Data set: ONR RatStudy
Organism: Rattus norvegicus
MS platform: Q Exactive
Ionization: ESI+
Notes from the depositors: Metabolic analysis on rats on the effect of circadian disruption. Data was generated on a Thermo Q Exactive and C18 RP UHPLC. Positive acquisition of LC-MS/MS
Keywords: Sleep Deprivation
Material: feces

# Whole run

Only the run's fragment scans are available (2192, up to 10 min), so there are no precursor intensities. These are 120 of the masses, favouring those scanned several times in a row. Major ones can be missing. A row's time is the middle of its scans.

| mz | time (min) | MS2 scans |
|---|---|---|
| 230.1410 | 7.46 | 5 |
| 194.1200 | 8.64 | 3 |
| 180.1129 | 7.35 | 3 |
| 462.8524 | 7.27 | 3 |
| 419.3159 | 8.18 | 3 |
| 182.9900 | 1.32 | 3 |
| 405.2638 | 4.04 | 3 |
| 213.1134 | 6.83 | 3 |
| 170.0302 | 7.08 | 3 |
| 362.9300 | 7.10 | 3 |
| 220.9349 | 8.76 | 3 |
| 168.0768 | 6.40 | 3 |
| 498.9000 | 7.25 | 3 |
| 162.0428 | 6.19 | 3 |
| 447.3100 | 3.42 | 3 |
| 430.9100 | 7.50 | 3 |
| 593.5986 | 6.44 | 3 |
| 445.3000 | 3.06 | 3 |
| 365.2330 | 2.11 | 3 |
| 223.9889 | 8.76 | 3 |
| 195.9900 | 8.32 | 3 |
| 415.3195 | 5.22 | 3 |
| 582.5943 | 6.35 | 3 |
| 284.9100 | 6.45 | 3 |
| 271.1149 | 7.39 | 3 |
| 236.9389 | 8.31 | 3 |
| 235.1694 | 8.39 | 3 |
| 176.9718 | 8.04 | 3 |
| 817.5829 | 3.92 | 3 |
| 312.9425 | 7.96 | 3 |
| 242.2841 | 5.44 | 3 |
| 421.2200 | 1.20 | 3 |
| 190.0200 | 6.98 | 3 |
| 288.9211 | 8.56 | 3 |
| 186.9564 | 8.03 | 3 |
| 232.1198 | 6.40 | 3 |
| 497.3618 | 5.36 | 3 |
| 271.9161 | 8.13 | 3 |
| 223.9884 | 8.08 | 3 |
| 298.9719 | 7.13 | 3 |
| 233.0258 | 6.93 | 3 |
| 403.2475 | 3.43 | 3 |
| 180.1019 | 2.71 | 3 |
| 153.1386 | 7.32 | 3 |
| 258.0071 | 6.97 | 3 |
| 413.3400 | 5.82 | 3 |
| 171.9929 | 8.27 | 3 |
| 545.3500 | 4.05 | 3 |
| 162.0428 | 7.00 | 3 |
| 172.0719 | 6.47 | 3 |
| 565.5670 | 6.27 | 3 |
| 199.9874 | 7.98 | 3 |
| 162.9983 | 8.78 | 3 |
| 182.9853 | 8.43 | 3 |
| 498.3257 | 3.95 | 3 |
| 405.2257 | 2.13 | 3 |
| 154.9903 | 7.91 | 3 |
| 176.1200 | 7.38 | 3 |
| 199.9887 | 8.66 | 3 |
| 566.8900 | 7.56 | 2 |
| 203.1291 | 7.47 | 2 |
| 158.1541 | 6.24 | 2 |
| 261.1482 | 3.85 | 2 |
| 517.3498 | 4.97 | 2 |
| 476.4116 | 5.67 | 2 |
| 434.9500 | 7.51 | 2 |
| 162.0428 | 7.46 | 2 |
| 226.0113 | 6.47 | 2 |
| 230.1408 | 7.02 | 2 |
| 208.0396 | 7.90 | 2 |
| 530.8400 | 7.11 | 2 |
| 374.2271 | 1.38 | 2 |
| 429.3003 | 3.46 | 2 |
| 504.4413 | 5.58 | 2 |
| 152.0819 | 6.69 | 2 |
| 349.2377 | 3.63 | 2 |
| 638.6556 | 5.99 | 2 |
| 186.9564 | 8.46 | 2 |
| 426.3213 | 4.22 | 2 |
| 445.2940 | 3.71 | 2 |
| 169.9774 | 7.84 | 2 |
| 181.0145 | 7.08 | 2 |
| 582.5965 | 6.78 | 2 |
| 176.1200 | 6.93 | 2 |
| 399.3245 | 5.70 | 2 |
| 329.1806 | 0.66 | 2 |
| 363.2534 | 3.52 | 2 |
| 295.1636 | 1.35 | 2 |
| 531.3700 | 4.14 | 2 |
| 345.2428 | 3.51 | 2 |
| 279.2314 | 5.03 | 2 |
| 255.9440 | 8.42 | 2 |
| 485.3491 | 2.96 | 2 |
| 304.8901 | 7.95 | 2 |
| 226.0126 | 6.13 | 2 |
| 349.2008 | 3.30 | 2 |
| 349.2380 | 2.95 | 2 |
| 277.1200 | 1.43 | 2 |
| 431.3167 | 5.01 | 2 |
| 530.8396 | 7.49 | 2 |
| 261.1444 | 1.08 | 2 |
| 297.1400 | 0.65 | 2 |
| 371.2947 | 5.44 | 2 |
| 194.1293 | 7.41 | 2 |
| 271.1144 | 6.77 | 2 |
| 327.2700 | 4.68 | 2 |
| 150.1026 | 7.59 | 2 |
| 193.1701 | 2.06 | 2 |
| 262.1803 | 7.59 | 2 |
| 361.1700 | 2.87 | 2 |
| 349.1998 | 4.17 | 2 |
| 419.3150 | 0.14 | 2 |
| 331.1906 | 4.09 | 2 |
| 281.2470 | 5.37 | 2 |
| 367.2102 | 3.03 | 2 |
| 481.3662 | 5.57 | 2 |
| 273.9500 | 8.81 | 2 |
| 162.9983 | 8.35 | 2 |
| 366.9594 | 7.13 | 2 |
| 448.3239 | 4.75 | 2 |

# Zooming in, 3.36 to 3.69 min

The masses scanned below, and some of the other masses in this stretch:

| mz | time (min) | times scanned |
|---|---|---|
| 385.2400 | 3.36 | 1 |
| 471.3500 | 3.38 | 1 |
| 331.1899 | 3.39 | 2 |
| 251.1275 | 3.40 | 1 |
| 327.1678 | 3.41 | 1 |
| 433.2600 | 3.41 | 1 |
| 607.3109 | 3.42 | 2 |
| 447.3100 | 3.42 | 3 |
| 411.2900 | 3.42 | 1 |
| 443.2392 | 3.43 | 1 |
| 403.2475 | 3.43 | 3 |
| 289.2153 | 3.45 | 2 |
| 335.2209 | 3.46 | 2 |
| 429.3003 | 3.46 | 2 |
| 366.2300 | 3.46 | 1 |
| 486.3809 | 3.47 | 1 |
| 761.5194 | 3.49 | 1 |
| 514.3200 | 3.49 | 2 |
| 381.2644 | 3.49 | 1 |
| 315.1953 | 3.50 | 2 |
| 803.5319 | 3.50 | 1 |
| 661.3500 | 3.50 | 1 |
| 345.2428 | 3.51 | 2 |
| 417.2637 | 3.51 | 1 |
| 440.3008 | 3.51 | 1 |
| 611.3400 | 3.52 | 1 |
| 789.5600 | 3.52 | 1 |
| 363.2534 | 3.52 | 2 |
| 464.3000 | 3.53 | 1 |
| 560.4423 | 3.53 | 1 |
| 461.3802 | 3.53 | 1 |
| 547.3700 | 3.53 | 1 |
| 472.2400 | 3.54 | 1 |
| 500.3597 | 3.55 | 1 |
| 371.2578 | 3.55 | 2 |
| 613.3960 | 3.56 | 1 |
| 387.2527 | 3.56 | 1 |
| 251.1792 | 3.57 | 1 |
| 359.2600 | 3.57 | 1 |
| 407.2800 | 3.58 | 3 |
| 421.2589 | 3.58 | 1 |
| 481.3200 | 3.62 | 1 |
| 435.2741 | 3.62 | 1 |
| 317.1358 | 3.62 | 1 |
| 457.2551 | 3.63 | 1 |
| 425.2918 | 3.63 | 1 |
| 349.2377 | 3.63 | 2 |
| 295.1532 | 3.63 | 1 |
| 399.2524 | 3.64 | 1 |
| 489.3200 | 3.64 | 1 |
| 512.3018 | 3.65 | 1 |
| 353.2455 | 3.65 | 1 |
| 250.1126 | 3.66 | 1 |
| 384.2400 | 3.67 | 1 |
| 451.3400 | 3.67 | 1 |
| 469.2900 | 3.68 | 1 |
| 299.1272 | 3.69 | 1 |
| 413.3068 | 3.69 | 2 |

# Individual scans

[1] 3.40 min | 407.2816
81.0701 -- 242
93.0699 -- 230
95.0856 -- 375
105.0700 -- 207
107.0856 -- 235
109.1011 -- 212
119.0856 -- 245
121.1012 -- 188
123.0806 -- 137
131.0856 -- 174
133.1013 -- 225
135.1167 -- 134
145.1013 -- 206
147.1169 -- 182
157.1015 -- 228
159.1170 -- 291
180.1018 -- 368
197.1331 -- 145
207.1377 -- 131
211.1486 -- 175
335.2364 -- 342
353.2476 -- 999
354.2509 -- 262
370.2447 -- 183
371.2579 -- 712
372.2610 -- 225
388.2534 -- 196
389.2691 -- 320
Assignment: C24H39O5+; most likely C24H38O5 as [M+H]+. No structure assigned. Likely class: Steroids and steroid derivatives.
Annotated peaks:
389.2691 C24H37O4+
371.2579 C24H35O3+
353.2476 C24H33O2+
335.2364 C24H31O+
211.1486 C16H19+
207.1377 C13H19O2+
197.1331 C15H17+
159.1170 C12H15+
157.1015 C12H13+
147.1169 C11H15+
145.1013 C11H13+
135.1167 C10H15+
133.1013 C10H13+
131.0856 C10H11+
123.0806 C8H11O+
121.1012 C9H13+
119.0856 C9H11+
109.1011 C8H13+
107.0856 C8H11+
105.0700 C8H9+
95.0856 C7H11+
93.0699 C7H9+
81.0701 C6H9+

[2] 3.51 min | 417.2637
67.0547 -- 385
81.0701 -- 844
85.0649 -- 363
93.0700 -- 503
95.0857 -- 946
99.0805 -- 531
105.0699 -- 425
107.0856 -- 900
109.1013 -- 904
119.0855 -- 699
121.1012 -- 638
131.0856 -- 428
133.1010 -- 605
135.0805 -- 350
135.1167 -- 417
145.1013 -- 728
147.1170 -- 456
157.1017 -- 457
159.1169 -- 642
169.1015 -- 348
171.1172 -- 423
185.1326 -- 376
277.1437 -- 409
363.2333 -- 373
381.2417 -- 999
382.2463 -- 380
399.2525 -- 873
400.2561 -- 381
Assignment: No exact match. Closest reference: Gitoxigenin, CC12CCC(O)CC1CCC1C2CCC2(C)C(C3=CC(=O)OC3)C(O)CC12O ([M+H-H2O]+ 373.2373), shifted by +44.0262 (+C2H4O). 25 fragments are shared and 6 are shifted. That gives C25H37O5+. The scaffold is a hypothesis.
Annotated peaks:
399.2525 C25H35O4+
381.2417 C25H33O3+
363.2333 C25H31O2+
185.1326 C14H17+
171.1172 C13H15+
169.1015 C13H13+
159.1169 C12H15+
157.1017 C12H13+
147.1170 C11H15+
145.1013 C11H13+
135.1167 C10H15+
135.0805 C9H11O+
133.1010 C10H13+
131.0856 C10H11+
121.1012 C9H13+
119.0855 C9H11+
109.1013 C8H13+
107.0856 C8H11+
105.0699 C8H9+
95.0857 C7H11+
93.0700 C7H9+
81.0701 C6H9+
67.0547 C5H7+

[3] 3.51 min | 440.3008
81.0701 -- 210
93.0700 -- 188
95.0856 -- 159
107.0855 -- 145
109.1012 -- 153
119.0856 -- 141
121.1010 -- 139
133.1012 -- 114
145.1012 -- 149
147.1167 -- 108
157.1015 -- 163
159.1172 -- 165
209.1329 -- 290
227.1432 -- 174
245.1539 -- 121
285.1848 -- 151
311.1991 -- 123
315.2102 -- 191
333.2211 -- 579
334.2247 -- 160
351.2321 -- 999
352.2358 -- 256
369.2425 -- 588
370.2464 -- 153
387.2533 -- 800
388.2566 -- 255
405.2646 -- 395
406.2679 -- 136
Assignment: C24H42NO6+; most likely C24H38O6 as [M+NH4]+. No structure assigned.
Structure candidates for C24H38O6 [M+NH4]+, most likely first:
15% CC(CCC(=O)O)C1CCC2C3C(=O)C(O)C4CC(O)CCC4(C)C3CC(O)C12C
11% CC(CCC(=O)O)C1CCC2C3C(O)CC4CC(O)CCC4(C)C3C(=O)C(O)C12C
5% CC(CCC(=O)O)C1CCC2C3C(O)CC4CC(=O)C(O)CC4(C)C3CC(O)C12C
69% none of these
Annotated peaks:
405.2646 C24H37O5+
387.2533 C24H35O4+
369.2425 C24H33O3+
351.2321 C24H31O2+
311.1991 C21H27O2+
227.1432 C16H19O+
209.1329 C16H17+
159.1172 C12H15+
157.1015 C12H13+
147.1167 C11H15+
145.1012 C11H13+
133.1012 C10H13+
121.1010 C9H13+
119.0856 C9H11+
109.1012 C8H13+
107.0855 C8H11+
95.0856 C7H11+
93.0700 C7H9+
81.0701 C6H9+

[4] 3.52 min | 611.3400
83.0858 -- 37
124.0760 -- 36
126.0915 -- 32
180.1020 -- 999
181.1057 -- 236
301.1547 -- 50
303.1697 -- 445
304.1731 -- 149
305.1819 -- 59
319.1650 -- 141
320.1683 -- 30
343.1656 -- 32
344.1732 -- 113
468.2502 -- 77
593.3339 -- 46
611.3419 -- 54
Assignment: C33H47N4O7+; most likely C33H46N4O7 as [M+H]+. No structure assigned. Likely class: Tetrapyrroles and derivatives.
Annotated peaks:
611.3419 precursor
593.3339 C33H45N4O6+
344.1732 C19H24N2O4+•
319.1650 C17H23N2O4+
305.1819 C12H25N4O5+
303.1697 C17H23N2O3+
301.1547 C17H21N2O3+
180.1020 C10H14NO2+

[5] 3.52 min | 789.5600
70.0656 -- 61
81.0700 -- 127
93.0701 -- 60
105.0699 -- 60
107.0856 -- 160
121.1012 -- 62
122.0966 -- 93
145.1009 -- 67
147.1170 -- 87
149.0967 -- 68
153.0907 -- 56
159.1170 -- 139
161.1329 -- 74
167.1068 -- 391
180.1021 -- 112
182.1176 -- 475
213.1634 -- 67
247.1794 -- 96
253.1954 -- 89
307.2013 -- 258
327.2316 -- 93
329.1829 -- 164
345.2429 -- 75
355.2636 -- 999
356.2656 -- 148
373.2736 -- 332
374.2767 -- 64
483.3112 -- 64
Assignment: Low-mass fragments fit 161.1329 C12H17+, 159.1170 C12H15+, 149.0967 C10H13O+, 147.1170 C11H15+, 145.1009 C11H13+, 122.0966 C8H12N+, 121.1012 C9H13+, 107.0856 C8H11+, 105.0699 C8H9+, 93.0701 C7H9+, 81.0700 C6H9+, 70.0656 C4H8N+.

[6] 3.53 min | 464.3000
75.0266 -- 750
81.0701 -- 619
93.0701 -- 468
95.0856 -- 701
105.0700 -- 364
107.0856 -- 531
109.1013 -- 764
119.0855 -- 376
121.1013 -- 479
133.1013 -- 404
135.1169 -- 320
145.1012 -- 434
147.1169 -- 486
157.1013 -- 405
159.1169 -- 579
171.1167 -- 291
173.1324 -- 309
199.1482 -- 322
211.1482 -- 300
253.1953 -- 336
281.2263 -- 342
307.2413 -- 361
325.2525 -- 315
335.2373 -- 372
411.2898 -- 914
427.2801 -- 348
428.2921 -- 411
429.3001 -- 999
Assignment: Tentative composition C26H42NO6+.
Annotated peaks:
335.2373 C24H31O+
325.2525 C23H33O+
307.2413 C23H31+
281.2263 C21H29+
253.1953 C19H25+
211.1482 C16H19+
199.1482 C15H19+
173.1324 C13H17+
171.1167 C13H15+
159.1169 C12H15+
157.1013 C12H13+
147.1169 C11H15+
145.1012 C11H13+
135.1169 C10H15+
133.1013 C10H13+
121.1013 C9H13+
119.0855 C9H11+
109.1013 C8H13+
107.0856 C8H11+
105.0700 C8H9+
95.0856 C7H11+
93.0701 C7H9+
81.0701 C6H9+

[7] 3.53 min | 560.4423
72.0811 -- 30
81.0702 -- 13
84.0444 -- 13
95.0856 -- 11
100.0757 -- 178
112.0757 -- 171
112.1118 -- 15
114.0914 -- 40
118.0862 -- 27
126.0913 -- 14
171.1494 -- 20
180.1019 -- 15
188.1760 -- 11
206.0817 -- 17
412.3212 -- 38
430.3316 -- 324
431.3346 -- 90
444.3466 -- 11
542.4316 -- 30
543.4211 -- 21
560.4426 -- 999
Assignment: C33H58N3O4+; most likely C33H57N3O4 as [M+H]+. No structure assigned.
Structure candidates for C33H57N3O4 [M+H]+, most likely first:
17% CC(=O)NCCCCNCCCNC(=O)CC=C(C)C1CCC2C3C(O)CC4CC(O)CCC4(C)C3CCC12C (in silico)
83% none of these
Annotated peaks:
560.4426 precursor
542.4316 C33H56N3O3+
430.3316 C27H44NO3+
412.3212 C27H42NO2+
206.0817 C11H12NO3+
180.1019 C10H14NO2+
171.1494 C9H19N2O+
126.0913 C7H12NO+
118.0862 C5H12NO2+
114.0914 C6H12NO+
112.1118 C7H14N+
112.0757 C6H10NO+
100.0757 C5H10NO+
84.0444 C4H6NO+
72.0811 C4H10N+

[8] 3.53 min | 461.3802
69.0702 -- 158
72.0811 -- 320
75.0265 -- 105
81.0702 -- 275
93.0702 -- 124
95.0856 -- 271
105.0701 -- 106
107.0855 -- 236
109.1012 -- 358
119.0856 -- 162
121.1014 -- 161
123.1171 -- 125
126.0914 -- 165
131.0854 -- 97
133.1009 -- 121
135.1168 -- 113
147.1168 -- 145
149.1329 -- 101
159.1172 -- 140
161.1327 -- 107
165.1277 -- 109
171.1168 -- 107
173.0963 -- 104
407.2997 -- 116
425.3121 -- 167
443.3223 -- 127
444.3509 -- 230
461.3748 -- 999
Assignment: Low-mass fragments fit 171.1168 C13H15+, 161.1327 C12H17+, 159.1172 C12H15+, 149.1329 C11H17+, 147.1168 C11H15+, 135.1168 C10H15+, 133.1009 C10H13+, 131.0854 C10H11+, 123.1171 C9H15+, 121.1014 C9H13+, 119.0856 C9H11+, 109.1012 C8H13+, 107.0855 C8H11+, 105.0701 C8H9+, 95.0856 C7H11+, 93.0702 C7H9+, 81.0702 C6H9+, 72.0811 C4H10N+, 69.0702 C5H9+.

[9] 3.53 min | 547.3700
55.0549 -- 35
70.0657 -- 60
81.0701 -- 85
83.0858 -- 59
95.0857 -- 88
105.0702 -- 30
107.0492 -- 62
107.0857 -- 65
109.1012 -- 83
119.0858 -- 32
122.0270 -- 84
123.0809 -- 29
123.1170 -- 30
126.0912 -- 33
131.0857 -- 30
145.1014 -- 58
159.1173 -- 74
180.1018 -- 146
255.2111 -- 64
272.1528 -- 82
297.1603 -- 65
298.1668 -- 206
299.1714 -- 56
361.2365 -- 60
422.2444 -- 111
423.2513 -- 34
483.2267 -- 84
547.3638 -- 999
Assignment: Low-mass fragments fit 159.1173 C12H15+, 145.1014 C11H13+, 131.0857 C10H11+, 123.1170 C9H15+, 119.0858 C9H11+, 109.1012 C8H13+, 107.0857 C8H11+, 105.0702 C8H9+, 95.0857 C7H11+, 83.0858 C6H11+, 81.0701 C6H9+, 70.0657 C4H8N+, 55.0549 C4H7+.

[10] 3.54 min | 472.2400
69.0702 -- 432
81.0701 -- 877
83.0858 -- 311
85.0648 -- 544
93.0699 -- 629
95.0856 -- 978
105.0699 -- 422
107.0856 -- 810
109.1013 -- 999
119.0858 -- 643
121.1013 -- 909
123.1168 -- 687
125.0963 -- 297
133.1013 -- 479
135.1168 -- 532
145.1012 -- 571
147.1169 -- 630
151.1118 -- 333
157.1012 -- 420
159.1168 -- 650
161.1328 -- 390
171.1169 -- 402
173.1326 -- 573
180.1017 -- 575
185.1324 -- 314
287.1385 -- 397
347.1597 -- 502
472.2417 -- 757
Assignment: Tentative formulas, best first: C19H38NO12+, score 0.33. Low-mass fragments fit 173.1326 C13H17+, 171.1169 C13H15+, 161.1328 C12H17+, 159.1168 C12H15+, 157.1012 C12H13+, 147.1169 C11H15+, 145.1012 C11H13+, 135.1168 C10H15+, 133.1013 C10H13+, 123.1168 C9H15+, 121.1013 C9H13+, 119.0858 C9H11+, 109.1013 C8H13+, 107.0856 C8H11+, 105.0699 C8H9+, 95.0856 C7H11+, 93.0699 C7H9+, 83.0858 C6H11+, 81.0701 C6H9+, 69.0702 C5H9+.

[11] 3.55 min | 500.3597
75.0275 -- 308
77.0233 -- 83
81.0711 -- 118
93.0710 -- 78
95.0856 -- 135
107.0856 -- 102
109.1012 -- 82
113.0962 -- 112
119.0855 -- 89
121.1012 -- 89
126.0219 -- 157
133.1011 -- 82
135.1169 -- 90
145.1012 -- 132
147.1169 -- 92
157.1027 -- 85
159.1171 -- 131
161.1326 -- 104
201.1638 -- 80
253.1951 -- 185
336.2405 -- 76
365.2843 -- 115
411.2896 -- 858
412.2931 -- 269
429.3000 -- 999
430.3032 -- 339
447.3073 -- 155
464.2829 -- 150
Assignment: C27H50NO7+; most likely C27H46O7 as [M+NH4]+. No structure assigned. Likely class: Steroids and steroid derivatives.
Annotated peaks:
429.3000 C27H41O4+
411.2896 C27H39O3+
365.2843 C26H37O+
336.2405 C16H34NO6+
253.1951 C19H25+
201.1638 C15H21+
161.1326 C12H17+
159.1171 C12H15+
147.1169 C11H15+
145.1012 C11H13+
135.1169 C10H15+
133.1011 C10H13+
121.1012 C9H13+
119.0855 C9H11+
113.0962 C7H13O+
109.1012 C8H13+
107.0856 C8H11+
95.0856 C7H11+
93.0710 C7H9+
77.0233 C2H5O3+

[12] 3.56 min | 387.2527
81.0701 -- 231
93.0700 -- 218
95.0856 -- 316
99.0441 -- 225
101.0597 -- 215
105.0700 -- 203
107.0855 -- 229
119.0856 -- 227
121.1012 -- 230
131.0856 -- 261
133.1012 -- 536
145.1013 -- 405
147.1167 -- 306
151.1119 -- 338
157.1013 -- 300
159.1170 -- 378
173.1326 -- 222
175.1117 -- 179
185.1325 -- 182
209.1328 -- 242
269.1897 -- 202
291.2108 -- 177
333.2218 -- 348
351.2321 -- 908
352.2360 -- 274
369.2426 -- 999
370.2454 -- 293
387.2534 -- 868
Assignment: Appears at about the same time as scan 3, and the two masses fit one molecule, C24H38O6, as [M+NH4]+ there and [M+H-2H2O]+ here. So this ion is probably C24H35O4+.
Annotated peaks:
387.2534 precursor
369.2426 C24H33O3+
351.2321 C24H31O2+
333.2218 C24H29O+
291.2108 C22H27+
209.1328 C16H17+
185.1325 C14H17+
173.1326 C13H17+
159.1170 C12H15+
157.1013 C12H13+
147.1167 C11H15+
145.1013 C11H13+
133.1012 C10H13+
131.0856 C10H11+
121.1012 C9H13+
119.0856 C9H11+
107.0855 C8H11+
105.0700 C8H9+
95.0856 C7H11+
93.0700 C7H9+
81.0701 C6H9+

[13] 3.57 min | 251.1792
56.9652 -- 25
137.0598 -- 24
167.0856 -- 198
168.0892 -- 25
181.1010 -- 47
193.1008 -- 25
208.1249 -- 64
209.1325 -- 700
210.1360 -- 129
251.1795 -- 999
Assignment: Ion formula C19H23+; adduct and structure open. This scan alone may not settle the call.
Annotated peaks:
251.1795 precursor
209.1325 C16H17+
181.1010 C14H13+
167.0856 C13H11+

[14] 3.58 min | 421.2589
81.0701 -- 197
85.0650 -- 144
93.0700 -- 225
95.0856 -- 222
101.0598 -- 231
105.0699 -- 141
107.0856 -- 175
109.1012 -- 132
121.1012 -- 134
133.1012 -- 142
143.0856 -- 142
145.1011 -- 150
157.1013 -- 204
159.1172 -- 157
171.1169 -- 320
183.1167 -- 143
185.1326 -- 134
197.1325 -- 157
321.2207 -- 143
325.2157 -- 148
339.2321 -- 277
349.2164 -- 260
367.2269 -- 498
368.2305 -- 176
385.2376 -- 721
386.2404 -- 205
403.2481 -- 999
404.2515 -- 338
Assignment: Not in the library, but it fragments like Digitoxigenin (CC12CCC(O)CC1CCC1C2CCC2(C)C(C3=CC(=O)OC3)CCC12O) offset by +46.0055 = +CH2O2. (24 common, 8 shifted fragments) So [M+H]+ of C24H36O6. The formula is firmer than the structure.
Annotated peaks:
403.2481 C24H35O5+
385.2376 C24H33O4+
367.2269 C24H31O3+
339.2321 C23H31O2+
325.2157 C22H29O2+
321.2207 C23H29O+
197.1325 C15H17+
185.1326 C14H17+
183.1167 C14H15+
171.1169 C13H15+
159.1172 C12H15+
157.1013 C12H13+
145.1011 C11H13+
143.0856 C11H11+
133.1012 C10H13+
121.1012 C9H13+
109.1012 C8H13+
107.0856 C8H11+
105.0699 C8H9+
95.0856 C7H11+
93.0700 C7H9+
81.0701 C6H9+

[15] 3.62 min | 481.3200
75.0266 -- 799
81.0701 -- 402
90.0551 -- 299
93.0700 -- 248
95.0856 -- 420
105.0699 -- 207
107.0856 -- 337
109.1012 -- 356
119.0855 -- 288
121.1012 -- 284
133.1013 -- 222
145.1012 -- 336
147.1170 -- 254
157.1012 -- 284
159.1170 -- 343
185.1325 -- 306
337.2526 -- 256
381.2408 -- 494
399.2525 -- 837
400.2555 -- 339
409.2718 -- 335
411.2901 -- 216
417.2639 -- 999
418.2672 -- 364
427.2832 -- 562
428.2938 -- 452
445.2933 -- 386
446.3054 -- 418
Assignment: Low-mass fragments fit 159.1170 C12H15+, 157.1012 C12H13+, 147.1170 C11H15+, 145.1012 C11H13+, 133.1013 C10H13+, 121.1012 C9H13+, 119.0855 C9H11+, 109.1012 C8H13+, 107.0856 C8H11+, 105.0699 C8H9+, 95.0856 C7H11+, 93.0700 C7H9+, 90.0551 C3H8NO2+, 81.0701 C6H9+.

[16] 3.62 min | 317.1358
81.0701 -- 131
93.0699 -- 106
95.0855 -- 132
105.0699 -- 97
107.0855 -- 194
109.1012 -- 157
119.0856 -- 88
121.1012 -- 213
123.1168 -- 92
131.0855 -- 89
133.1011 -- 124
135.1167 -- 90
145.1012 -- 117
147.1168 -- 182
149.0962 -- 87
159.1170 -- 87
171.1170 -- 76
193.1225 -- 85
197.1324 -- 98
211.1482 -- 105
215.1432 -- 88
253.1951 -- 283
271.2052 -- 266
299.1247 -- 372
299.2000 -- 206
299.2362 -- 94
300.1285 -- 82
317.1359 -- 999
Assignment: C16H22NaO5+; most likely C16H22O5 as [M+Na]+. No structure assigned.
Annotated peaks:
317.1359 precursor
299.1247 C16H20NaO4+
215.1432 C15H19O+
197.1324 C15H17+
193.1225 C12H17O2+
171.1170 C13H15+
159.1170 C12H15+
149.0962 C10H13O+
147.1168 C11H15+
145.1012 C11H13+
135.1167 C10H15+
133.1011 C10H13+
131.0855 C10H11+
123.1168 C9H15+
121.1012 C9H13+
119.0856 C9H11+
109.1012 C8H13+
107.0855 C8H11+
105.0699 C8H9+
95.0855 C7H11+
93.0699 C7H9+
81.0701 C6H9+

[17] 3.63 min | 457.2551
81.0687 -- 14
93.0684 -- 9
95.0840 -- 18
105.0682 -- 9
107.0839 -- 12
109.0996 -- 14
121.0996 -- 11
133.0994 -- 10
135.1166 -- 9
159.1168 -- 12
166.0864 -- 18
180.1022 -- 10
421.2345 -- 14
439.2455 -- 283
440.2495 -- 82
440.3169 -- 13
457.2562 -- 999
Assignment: C25H38NaO6+; most likely C25H38O6 as [M+Na]+. No structure assigned. Likely class: Prenol lipids.
Annotated peaks:
457.2562 precursor
439.2455 C25H36NaO5+
159.1168 C12H15+

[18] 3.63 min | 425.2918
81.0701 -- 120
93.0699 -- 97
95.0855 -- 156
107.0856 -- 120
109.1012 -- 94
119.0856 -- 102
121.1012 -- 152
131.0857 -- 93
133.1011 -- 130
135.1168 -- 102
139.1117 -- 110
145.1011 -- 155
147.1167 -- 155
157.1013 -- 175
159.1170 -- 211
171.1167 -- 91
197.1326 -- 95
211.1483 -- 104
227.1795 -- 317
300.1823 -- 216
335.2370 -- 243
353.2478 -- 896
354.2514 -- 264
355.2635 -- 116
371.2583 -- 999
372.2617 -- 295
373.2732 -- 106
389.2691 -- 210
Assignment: C24H41O6+; most likely C24H40O6 as [M+H]+. No structure assigned. Likely class: Steroids and steroid derivatives.
Structure candidates for C24H40O6 [M+H]+, most likely first:
17% CC(CCC(=O)O)C1CCC2C3C(O)C(O)C4CC(O)CCC4(C)C3CC(O)C12C
12% CC(CCC(=O)O)C1(O)CCC2C3C(O)CC4CC(O)CCC4(C)C3CC(O)C21C
8% CC(CCC(=O)O)C1C(O)CC2C3C(O)CC4CC(O)CCC4(C)C3CC(O)C21C
8% 1beta-Hydroxycholic acid, CC(CCC(=O)O)C1CCC2C3C(O)CC4CC(O)CC(O)C4(C)C3CC(O)C12C
55% none of these
Annotated peaks:
389.2691 C24H37O4+
371.2583 C24H35O3+
353.2478 C24H33O2+
335.2370 C24H31O+
227.1795 C17H23+
211.1483 C16H19+
197.1326 C15H17+
171.1167 C13H15+
159.1170 C12H15+
157.1013 C12H13+
147.1167 C11H15+
145.1011 C11H13+
139.1117 C9H15O+
135.1168 C10H15+
133.1011 C10H13+
131.0857 C10H11+
121.1012 C9H13+
119.0856 C9H11+
109.1012 C8H13+
107.0856 C8H11+
95.0855 C7H11+
93.0699 C7H9+
81.0701 C6H9+

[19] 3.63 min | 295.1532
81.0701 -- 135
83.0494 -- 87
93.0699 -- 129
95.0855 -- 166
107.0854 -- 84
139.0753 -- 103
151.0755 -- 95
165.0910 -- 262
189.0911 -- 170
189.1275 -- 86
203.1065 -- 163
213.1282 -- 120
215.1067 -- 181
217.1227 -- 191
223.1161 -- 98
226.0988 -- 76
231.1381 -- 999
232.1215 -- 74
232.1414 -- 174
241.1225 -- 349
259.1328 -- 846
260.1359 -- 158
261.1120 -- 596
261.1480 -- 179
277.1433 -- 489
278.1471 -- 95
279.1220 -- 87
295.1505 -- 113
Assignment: Elutes with scan 16, and the two masses fit one molecule, C16H22O5, as [M+Na]+ there and [M+H]+ here. The ion is then C16H23O5+.
Structure candidates for C16H22O5 [M+H]+, most likely first:
48% Tocopheronic acid, CC1=C(C)C(=O)C(CCC(C)(O)CCC(=O)O)=C(C)C1=O
52% none of these
Annotated peaks:
279.1220 C15H19O5+
277.1433 C16H21O4+
261.1120 C15H17O4+
259.1328 C16H19O3+
241.1225 C16H17O2+
231.1381 C15H19O2+
217.1227 C14H17O2+
215.1067 C14H15O2+
213.1282 C15H17O+
203.1065 C13H15O2+
189.1275 C13H17O+
189.0911 C12H13O2+
165.0910 C10H13O2+
151.0755 C9H11O2+
139.0753 C8H11O2+
107.0854 C8H11+
95.0855 C7H11+
93.0699 C7H9+
83.0494 C5H7O+
81.0701 C6H9+

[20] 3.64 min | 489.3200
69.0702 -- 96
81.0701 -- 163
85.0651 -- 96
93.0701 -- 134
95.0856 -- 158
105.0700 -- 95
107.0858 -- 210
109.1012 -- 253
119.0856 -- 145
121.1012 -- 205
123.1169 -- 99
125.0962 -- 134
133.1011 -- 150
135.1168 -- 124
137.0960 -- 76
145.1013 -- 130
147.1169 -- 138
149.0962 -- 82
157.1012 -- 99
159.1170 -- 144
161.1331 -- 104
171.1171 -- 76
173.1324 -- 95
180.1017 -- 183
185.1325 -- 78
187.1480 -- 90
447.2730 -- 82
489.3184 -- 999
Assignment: C27H46NaO6+; most likely C27H46O6 as [M+Na]+. No structure assigned.
Annotated peaks:
489.3184 precursor
447.2730 C24H40NaO6+
187.1480 C14H19+
185.1325 C14H17+
173.1324 C13H17+
171.1171 C13H15+
161.1331 C12H17+
159.1170 C12H15+
157.1012 C12H13+
149.0962 C10H13O+
147.1169 C11H15+
145.1013 C11H13+
137.0960 C9H13O+
135.1168 C10H15+
133.1011 C10H13+
125.0962 C8H13O+
123.1169 C9H15+
121.1012 C9H13+
119.0856 C9H11+
109.1012 C8H13+
107.0858 C8H11+
105.0700 C8H9+
95.0856 C7H11+
93.0701 C7H9+
85.0651 C5H9O+
81.0701 C6H9+
69.0702 C5H9+

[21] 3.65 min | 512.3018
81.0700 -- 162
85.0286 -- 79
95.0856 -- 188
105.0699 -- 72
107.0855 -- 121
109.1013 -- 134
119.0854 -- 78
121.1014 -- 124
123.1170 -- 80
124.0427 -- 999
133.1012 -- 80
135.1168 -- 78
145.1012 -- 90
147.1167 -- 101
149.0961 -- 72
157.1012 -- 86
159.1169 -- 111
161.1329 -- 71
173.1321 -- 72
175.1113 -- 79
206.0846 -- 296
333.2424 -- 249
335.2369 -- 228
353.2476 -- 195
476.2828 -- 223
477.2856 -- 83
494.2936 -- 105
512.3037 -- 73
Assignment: Tentative composition C27H46NO6S+. This scan alone may not settle the call.
Annotated peaks:
512.3037 precursor
494.2936 C27H44NO5S+
476.2828 C27H42NO4S+
353.2476 C24H33O2+
335.2369 C24H31O+
333.2424 C21H33O3+
206.0846 C8H16NO3S+
175.1113 C12H15O+
173.1321 C13H17+
161.1329 C12H17+
159.1169 C12H15+
157.1012 C12H13+
149.0961 C10H13O+
147.1167 C11H15+
145.1012 C11H13+
135.1168 C10H15+
133.1012 C10H13+
124.0427 C3H10NO2S+
123.1170 C9H15+
121.1014 C9H13+
119.0854 C9H11+
109.1013 C8H13+
107.0855 C8H11+
105.0699 C8H9+
95.0856 C7H11+
85.0286 C4H5O2+
81.0700 C6H9+

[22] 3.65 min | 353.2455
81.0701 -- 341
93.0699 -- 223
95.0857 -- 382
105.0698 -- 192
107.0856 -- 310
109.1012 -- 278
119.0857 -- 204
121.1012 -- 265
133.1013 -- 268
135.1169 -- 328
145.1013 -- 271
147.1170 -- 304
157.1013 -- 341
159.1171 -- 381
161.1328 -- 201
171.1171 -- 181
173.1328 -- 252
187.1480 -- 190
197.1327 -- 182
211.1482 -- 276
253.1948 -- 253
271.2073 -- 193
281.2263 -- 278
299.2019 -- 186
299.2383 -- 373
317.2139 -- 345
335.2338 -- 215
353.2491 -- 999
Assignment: Tentative composition C24H33O2+. This scan alone may not settle the call.
Annotated peaks:
353.2491 precursor
299.2383 C21H31O+
299.2019 C20H27O2+
281.2263 C21H29+
271.2073 C19H27O+
253.1948 C19H25+
211.1482 C16H19+
197.1327 C15H17+
187.1480 C14H19+
173.1328 C13H17+
171.1171 C13H15+
161.1328 C12H17+
159.1171 C12H15+
157.1013 C12H13+
147.1170 C11H15+
145.1013 C11H13+
135.1169 C10H15+
133.1013 C10H13+
121.1012 C9H13+
119.0857 C9H11+
109.1012 C8H13+
107.0856 C8H11+
105.0698 C8H9+
95.0857 C7H11+
93.0699 C7H9+
81.0701 C6H9+

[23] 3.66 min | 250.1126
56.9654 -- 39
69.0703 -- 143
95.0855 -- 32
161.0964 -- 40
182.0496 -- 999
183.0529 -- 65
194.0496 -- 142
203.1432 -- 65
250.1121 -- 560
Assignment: Tentatively N-(3-methylbut-2-enyl)-2-methylsulfanyl-7H-purin-6-amine, CSc1nc(NCC=C(C)C)c2[nH]cnc2n1 (C11H15N5S, [M+H]+).
Structure candidates for C11H15N5S [M+H]+, most likely first:
59% N-(3-methylbut-2-enyl)-2-methylsulfanyl-7H-purin-6-amine, CSc1nc(NCC=C(C)C)c2[nH]cnc2n1
41% none of these
Annotated peaks:
250.1121 precursor
194.0496 C7H8N5S+
182.0496 C6H8N5S+
69.0703 C5H9+

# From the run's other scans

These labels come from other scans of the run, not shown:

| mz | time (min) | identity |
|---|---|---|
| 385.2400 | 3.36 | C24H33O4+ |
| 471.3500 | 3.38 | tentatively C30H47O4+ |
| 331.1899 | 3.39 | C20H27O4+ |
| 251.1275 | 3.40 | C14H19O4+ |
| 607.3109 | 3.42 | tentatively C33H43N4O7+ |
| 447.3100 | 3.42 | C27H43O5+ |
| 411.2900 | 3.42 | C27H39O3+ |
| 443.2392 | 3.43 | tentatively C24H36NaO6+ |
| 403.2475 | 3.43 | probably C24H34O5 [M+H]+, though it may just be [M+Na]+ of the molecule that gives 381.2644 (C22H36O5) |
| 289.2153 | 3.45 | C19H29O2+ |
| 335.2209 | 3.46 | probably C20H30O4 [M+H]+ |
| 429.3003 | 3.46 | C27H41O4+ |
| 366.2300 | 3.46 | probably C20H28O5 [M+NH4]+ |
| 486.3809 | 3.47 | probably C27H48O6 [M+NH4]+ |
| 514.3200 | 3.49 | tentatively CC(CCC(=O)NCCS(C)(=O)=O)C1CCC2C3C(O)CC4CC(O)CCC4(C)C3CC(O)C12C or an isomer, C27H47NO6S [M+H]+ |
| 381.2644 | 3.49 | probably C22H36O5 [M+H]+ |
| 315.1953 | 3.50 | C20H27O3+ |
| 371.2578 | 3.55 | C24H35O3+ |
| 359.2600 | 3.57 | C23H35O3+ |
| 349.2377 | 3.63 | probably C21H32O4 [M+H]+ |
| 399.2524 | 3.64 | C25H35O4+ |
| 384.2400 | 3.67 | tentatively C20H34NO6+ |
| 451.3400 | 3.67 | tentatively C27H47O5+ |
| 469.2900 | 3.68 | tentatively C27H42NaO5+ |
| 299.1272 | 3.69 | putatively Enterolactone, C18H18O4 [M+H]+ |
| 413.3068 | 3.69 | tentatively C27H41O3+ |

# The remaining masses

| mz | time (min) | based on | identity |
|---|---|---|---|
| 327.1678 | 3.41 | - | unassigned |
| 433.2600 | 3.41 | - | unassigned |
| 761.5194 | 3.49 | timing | probably [2M+H]+ of the molecule that gives 381.2644 (C22H36O5) |
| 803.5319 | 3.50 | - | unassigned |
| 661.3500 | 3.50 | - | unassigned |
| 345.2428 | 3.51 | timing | probably [M+H-2H2O]+ of the molecule that gives 381.2644 (C22H36O5) |
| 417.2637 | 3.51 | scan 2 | C25H37O5+ |
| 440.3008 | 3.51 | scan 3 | probably C24H38O6 [M+NH4]+ |
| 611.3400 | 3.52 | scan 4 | probably C33H46N4O7 [M+H]+ |
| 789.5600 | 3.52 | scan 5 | unassigned |
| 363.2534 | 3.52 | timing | probably [M+H-H2O]+ of the molecule that gives 381.2644 (C22H36O5) |
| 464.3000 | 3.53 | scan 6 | tentatively C26H42NO6+ |
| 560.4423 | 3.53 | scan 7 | probably C33H57N3O4 [M+H]+ |
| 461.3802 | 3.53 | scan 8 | unassigned |
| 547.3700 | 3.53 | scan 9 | unassigned |
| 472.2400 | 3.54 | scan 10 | unassigned |
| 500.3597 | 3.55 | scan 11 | probably C27H46O7 [M+NH4]+ |
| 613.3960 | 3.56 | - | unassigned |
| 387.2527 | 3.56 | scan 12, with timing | probably [M+H-2H2O]+ of the molecule that gives 440.3008 (C24H38O6) |
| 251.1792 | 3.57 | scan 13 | probably C19H23+ |
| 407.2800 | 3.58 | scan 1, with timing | probably [M+H-H2O]+ of the molecule that gives 425.2918 (C24H40O6) |
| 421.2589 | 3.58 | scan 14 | probably C24H36O6 [M+H]+ |
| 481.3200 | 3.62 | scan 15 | unassigned |
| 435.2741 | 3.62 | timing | probably [M+H]+ of the molecule that gives 457.2551 (C25H38O6) |
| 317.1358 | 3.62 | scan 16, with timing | probably [M+Na]+ of the molecule that gives 295.1532 (C16H22O5) |
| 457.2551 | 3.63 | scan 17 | probably C25H38O6 [M+Na]+ |
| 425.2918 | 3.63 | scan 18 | probably C24H40O6 [M+H]+ |
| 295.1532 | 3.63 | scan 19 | probably C16H22O5 [M+H]+ |
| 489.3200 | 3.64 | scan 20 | probably C27H46O6 [M+Na]+ |
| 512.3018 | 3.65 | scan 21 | tentatively C27H46NO6S+ |
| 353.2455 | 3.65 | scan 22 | tentatively C24H33O2+ |
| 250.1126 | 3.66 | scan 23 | tentatively N-(3-methylbut-2-enyl)-2-methylsulfanyl-7H-purin-6-amine, C11H15N5S [M+H]+ |

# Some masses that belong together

- At 3.49 min, 4 masses probably come from one molecule, C22H36O5: 381.2644 [M+H]+, 363.2534 [M+H-H2O]+, 345.2428 [M+H-2H2O]+ and 761.5194 [2M+H]+.
- At 3.51 min, 2 masses probably come from one molecule, C24H38O6: 440.3008 [M+NH4]+ and 387.2527 [M+H-2H2O]+.
- At 3.63 min, 2 masses probably come from one molecule, C25H38O6: 457.2551 [M+Na]+ and 435.2741 [M+H]+.
- At 3.63 min, 2 masses probably come from one molecule, C24H40O6: 425.2918 [M+H]+ and 407.2800 [M+H-H2O]+.
- At 3.63 min, 2 masses probably come from one molecule, C16H22O5: 295.1532 [M+H]+ and 317.1358 [M+Na]+.